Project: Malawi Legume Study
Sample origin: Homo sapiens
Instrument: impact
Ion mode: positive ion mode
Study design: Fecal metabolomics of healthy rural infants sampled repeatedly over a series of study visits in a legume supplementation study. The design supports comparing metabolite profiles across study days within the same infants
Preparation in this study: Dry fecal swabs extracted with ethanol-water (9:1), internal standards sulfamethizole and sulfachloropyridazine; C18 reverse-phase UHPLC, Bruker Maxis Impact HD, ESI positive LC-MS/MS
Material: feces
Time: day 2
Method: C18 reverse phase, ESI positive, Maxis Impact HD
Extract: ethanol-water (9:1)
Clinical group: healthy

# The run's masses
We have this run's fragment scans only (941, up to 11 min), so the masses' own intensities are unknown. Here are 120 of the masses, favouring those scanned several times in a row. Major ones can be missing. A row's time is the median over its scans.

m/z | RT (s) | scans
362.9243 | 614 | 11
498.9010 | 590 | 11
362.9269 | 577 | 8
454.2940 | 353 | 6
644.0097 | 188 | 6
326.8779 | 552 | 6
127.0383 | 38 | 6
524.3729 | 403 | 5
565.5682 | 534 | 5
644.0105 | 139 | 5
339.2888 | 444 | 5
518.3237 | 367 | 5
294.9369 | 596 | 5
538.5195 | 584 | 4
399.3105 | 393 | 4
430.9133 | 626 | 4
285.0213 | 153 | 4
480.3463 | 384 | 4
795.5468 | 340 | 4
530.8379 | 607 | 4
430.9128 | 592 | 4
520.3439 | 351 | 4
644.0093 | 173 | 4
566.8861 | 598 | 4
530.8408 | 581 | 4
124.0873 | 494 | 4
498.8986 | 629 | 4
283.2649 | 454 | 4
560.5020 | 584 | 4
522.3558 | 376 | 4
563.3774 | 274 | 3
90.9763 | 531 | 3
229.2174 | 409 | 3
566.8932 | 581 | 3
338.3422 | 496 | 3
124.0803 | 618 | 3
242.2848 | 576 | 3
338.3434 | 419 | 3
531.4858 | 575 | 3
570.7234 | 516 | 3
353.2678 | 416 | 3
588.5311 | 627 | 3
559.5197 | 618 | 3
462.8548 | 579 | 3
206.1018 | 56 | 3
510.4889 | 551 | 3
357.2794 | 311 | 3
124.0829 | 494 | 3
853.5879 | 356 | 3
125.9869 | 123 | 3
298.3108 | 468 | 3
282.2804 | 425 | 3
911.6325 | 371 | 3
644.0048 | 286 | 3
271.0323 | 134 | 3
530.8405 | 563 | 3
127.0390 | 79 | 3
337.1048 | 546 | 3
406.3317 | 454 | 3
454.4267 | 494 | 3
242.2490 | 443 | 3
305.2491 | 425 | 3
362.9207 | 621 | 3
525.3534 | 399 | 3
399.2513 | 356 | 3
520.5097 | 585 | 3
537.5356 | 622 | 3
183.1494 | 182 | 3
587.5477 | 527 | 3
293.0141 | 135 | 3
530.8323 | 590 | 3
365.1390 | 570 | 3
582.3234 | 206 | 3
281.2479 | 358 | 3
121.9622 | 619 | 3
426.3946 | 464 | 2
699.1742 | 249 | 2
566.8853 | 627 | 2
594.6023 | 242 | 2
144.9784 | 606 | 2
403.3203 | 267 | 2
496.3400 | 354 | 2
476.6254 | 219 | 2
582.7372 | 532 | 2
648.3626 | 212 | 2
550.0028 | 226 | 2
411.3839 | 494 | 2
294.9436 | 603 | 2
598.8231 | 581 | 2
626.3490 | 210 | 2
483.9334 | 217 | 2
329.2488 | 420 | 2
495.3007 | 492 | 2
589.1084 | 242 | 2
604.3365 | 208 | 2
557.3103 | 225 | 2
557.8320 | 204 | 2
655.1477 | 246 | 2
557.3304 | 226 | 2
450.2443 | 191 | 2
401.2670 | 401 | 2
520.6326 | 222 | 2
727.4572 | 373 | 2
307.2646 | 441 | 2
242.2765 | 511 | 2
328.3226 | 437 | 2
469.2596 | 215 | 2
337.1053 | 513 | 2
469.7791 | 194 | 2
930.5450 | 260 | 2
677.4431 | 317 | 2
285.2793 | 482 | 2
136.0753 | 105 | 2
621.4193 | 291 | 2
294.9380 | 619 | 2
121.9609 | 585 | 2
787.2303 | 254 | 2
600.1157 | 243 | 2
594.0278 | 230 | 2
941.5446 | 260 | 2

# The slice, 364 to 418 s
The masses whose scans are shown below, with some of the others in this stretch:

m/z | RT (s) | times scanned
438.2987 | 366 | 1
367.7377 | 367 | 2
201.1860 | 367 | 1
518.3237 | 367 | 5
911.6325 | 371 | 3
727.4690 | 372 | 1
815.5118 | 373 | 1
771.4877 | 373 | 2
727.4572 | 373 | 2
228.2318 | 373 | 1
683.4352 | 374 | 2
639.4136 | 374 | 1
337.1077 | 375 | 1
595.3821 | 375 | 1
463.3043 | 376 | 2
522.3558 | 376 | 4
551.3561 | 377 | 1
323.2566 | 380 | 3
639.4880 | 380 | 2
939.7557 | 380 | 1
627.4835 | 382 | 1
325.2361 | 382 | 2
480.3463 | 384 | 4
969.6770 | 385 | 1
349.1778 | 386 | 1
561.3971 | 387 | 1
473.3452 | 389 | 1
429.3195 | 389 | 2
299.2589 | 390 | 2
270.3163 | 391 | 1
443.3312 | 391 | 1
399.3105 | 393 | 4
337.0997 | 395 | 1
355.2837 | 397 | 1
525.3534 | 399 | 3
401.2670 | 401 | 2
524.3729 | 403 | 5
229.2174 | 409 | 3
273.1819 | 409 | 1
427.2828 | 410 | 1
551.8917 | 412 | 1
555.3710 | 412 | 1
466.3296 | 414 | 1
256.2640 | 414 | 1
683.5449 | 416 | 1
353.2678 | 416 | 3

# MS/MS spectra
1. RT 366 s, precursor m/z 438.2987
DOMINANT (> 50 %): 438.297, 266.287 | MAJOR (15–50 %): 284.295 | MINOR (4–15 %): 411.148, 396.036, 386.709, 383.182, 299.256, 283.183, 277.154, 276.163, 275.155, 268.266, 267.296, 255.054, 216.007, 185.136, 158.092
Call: Tentative composition C21H45NO6P+.

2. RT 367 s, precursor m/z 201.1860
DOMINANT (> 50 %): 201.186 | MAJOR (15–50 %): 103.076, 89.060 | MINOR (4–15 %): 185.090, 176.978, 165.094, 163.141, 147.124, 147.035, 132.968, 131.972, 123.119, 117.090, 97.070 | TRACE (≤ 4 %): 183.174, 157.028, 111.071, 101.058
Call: [M+H]+ of C12H24O2; a weak lead is Dodecanoic acid, CCCCCCCCCCCC(=O)O or something close to it.

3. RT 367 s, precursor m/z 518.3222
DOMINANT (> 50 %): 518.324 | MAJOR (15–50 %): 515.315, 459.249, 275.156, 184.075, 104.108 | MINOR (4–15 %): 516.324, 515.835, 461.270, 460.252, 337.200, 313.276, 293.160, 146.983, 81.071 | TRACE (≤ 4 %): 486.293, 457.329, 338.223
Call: Probably LPC 16:0, C24H50NO7P, as [M+Na]+.
Peaks: 81.071: C6H9+; 104.108: C5H14NO+; 146.983: C4H4O4P+; 184.075: C12H10NO+; 459.249: C21H41NaO7P+; 486.293: C23H46NNaO6P+; 518.324: precursor

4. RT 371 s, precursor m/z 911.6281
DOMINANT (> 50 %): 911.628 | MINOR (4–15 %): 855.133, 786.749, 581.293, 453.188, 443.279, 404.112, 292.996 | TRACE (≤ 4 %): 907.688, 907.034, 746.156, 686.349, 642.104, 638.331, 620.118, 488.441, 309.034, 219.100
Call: Tentative composition C45H92NaO16+. This ion alone may not settle the call.

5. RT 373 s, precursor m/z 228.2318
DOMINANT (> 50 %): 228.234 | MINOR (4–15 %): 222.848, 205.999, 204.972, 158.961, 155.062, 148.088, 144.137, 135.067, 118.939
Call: Tentative composition C14H30NO+. This scan alone may not settle the call.

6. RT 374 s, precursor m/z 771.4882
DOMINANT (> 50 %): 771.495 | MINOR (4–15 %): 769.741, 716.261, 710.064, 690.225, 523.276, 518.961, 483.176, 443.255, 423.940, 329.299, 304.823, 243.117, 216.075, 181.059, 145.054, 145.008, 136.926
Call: Tentative composition C40H72N2O10P+. This scan alone may not settle the call.

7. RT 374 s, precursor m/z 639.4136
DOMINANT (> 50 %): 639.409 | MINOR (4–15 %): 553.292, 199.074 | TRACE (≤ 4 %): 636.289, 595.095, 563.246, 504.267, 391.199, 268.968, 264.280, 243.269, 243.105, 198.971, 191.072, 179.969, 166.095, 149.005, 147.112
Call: Low-mass fragments fit 147.112 C6H15N2O2+.

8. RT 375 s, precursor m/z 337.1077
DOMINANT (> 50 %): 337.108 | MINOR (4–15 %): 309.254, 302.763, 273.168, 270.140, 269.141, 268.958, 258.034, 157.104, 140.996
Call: Composition C18H18NaO5+; not identified further. This ion alone may not settle the call.

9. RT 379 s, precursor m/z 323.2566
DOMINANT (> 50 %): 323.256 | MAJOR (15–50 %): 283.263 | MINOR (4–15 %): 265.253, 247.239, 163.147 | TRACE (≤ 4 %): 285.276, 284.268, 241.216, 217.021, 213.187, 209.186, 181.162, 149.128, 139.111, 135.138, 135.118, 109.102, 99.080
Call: Tentative composition C18H36NaO3+.
Peaks: 99.080: C6H11O+; 109.102: C8H13+; 135.118: C10H15+; 139.111: C9H15O+; 209.186: C12H26NaO+; 241.216: C15H29O2+; 265.253: C18H33O+; 283.263: C18H35O2+; 323.256: precursor

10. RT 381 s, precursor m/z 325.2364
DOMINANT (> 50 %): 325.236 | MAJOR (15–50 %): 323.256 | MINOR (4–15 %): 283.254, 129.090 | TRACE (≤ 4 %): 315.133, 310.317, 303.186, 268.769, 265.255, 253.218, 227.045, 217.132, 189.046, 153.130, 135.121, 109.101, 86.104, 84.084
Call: Composition C17H34NaO4+; not identified further. This ion alone may not settle the call.

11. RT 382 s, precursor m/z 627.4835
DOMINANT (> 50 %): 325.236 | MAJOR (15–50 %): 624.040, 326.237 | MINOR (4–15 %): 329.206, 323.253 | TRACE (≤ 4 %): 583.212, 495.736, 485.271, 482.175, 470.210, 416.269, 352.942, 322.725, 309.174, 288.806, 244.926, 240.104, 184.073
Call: Tentative composition C34H68NaO8+. This scan alone may not settle the call.

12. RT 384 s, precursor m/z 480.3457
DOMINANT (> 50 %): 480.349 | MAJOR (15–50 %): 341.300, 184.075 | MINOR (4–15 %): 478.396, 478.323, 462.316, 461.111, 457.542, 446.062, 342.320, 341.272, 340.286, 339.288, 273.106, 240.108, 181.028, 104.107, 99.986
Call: Tentative composition C24H51NO6P+.

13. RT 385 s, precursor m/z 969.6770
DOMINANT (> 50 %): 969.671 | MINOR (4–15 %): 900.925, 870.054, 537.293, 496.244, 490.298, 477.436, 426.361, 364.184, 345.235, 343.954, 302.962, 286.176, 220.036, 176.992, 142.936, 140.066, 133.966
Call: Composition C48H98NaO17+; not identified further. This ion alone may not settle the call.

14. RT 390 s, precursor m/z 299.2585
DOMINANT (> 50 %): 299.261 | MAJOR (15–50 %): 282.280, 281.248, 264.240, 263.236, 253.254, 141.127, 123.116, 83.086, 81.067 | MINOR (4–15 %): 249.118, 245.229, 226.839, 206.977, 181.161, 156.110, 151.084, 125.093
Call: Composition C18H35O3+; not identified further.

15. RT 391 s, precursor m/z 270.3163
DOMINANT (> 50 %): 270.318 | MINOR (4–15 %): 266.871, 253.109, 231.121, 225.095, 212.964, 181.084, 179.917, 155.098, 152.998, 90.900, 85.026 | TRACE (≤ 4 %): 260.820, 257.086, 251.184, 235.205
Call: Tentative composition C18H40N+.

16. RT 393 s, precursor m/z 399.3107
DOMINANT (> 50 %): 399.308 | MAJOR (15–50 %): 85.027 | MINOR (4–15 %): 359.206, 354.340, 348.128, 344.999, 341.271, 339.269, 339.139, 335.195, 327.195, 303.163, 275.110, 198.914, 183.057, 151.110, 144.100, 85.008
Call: Tentative composition C21H44NaO5+. This ion alone may not settle the call.

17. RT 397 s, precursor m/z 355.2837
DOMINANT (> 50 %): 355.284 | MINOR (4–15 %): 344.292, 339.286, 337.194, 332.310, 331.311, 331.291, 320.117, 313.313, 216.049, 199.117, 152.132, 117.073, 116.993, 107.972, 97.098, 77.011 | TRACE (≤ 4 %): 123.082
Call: Composition C21H39O4+; not identified further. This scan alone may not settle the call.

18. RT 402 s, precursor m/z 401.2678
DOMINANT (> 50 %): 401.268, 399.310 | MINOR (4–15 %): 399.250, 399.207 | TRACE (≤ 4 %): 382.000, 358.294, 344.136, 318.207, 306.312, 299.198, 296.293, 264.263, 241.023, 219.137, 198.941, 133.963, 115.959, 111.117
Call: Composition C23H38NaO4+; not identified further. This ion alone may not settle the call. Much of the strong signal is not assigned to this ion.

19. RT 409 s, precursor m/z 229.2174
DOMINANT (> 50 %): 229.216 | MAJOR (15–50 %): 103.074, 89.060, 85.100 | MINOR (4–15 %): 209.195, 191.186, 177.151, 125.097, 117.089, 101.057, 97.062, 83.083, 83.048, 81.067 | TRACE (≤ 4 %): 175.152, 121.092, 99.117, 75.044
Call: C14H29O2+; most likely C14H28O2 as [M+H]+. No structure assigned. Likely class: Fatty Acyls. This scan alone may not settle the call.
Peaks: 75.044: C3H7O2+; 85.100: C6H13+; 99.117: C7H15+; 103.074: C5H11O2+; 125.097: C8H13O+; 229.216: precursor

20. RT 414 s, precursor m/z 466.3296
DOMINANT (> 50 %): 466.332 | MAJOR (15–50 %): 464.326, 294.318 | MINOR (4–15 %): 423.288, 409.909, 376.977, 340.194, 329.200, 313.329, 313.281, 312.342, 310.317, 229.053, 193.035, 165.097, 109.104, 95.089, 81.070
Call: Tentative composition C23H49NO6P+.

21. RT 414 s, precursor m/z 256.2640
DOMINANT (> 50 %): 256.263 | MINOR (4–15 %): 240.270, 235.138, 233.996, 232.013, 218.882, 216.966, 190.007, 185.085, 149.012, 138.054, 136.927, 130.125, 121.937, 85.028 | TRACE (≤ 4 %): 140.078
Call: Tentative composition C16H34NO+.

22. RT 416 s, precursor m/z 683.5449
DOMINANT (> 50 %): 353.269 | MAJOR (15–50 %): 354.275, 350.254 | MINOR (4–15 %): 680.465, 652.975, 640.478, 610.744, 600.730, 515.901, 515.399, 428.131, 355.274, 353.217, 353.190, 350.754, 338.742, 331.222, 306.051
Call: Composition C38H76NaO8+; not identified further. This scan alone may not settle the call.
Peaks: 353.217: C16H33O8+

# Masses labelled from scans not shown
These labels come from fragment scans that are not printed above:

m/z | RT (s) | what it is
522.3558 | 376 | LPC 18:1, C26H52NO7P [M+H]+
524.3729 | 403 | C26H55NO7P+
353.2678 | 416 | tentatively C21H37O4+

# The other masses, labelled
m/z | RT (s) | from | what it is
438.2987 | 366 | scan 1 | tentatively C21H45NO6P+
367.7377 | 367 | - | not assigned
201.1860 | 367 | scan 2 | tentatively Dodecanoic acid or an isomer, C12H24O2 [M+H]+
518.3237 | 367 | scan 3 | likely LPC 16:0, C24H50NO7P [M+Na]+
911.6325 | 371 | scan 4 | tentatively C45H92NaO16+
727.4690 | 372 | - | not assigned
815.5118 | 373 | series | likely an ethoxylated polymer, in a series with steps of C2H4O
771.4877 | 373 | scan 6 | tentatively C40H72N2O10P+
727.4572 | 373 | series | likely an ethoxylated polymer, in a series with steps of C2H4O
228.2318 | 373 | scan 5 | tentatively C14H30NO+
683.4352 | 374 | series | likely an ethoxylated polymer, in a series with steps of C2H4O
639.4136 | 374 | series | likely an ethoxylated polymer, in a series with steps of C2H4O
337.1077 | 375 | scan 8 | probably C18H18NaO5+
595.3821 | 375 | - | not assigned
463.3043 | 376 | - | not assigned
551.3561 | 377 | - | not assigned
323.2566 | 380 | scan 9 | tentatively C18H36NaO3+
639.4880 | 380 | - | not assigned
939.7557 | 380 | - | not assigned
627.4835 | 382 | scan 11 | tentatively C34H68NaO8+
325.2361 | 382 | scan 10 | probably C17H34NaO4+
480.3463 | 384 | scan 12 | tentatively C24H51NO6P+
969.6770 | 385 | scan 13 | probably C48H98NaO17+
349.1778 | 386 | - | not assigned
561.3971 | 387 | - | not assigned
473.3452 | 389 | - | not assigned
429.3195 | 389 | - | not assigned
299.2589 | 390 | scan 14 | probably C18H35O3+
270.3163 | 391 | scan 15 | tentatively C18H40N+
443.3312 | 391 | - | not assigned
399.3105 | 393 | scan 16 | tentatively C21H44NaO5+
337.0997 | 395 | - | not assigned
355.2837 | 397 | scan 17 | probably C21H39O4+
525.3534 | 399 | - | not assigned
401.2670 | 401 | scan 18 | probably C23H38NaO4+ (the spectrum may be mixed)
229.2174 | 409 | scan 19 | probably C14H28O2 [M+H]+
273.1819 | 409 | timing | probably [M+2Na-H]+ of the molecule that gives 229.2174 (C14H28O2)
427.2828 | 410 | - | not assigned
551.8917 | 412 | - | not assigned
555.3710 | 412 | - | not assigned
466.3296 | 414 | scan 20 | tentatively C23H49NO6P+
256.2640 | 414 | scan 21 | tentatively C16H34NO+
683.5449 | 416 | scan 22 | probably C38H76NaO8+

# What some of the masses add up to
- At 409 s, 2 masses probably come from one molecule, C14H28O2: 229.2174 [M+H]+ and 273.1819 [M+2Na-H]+.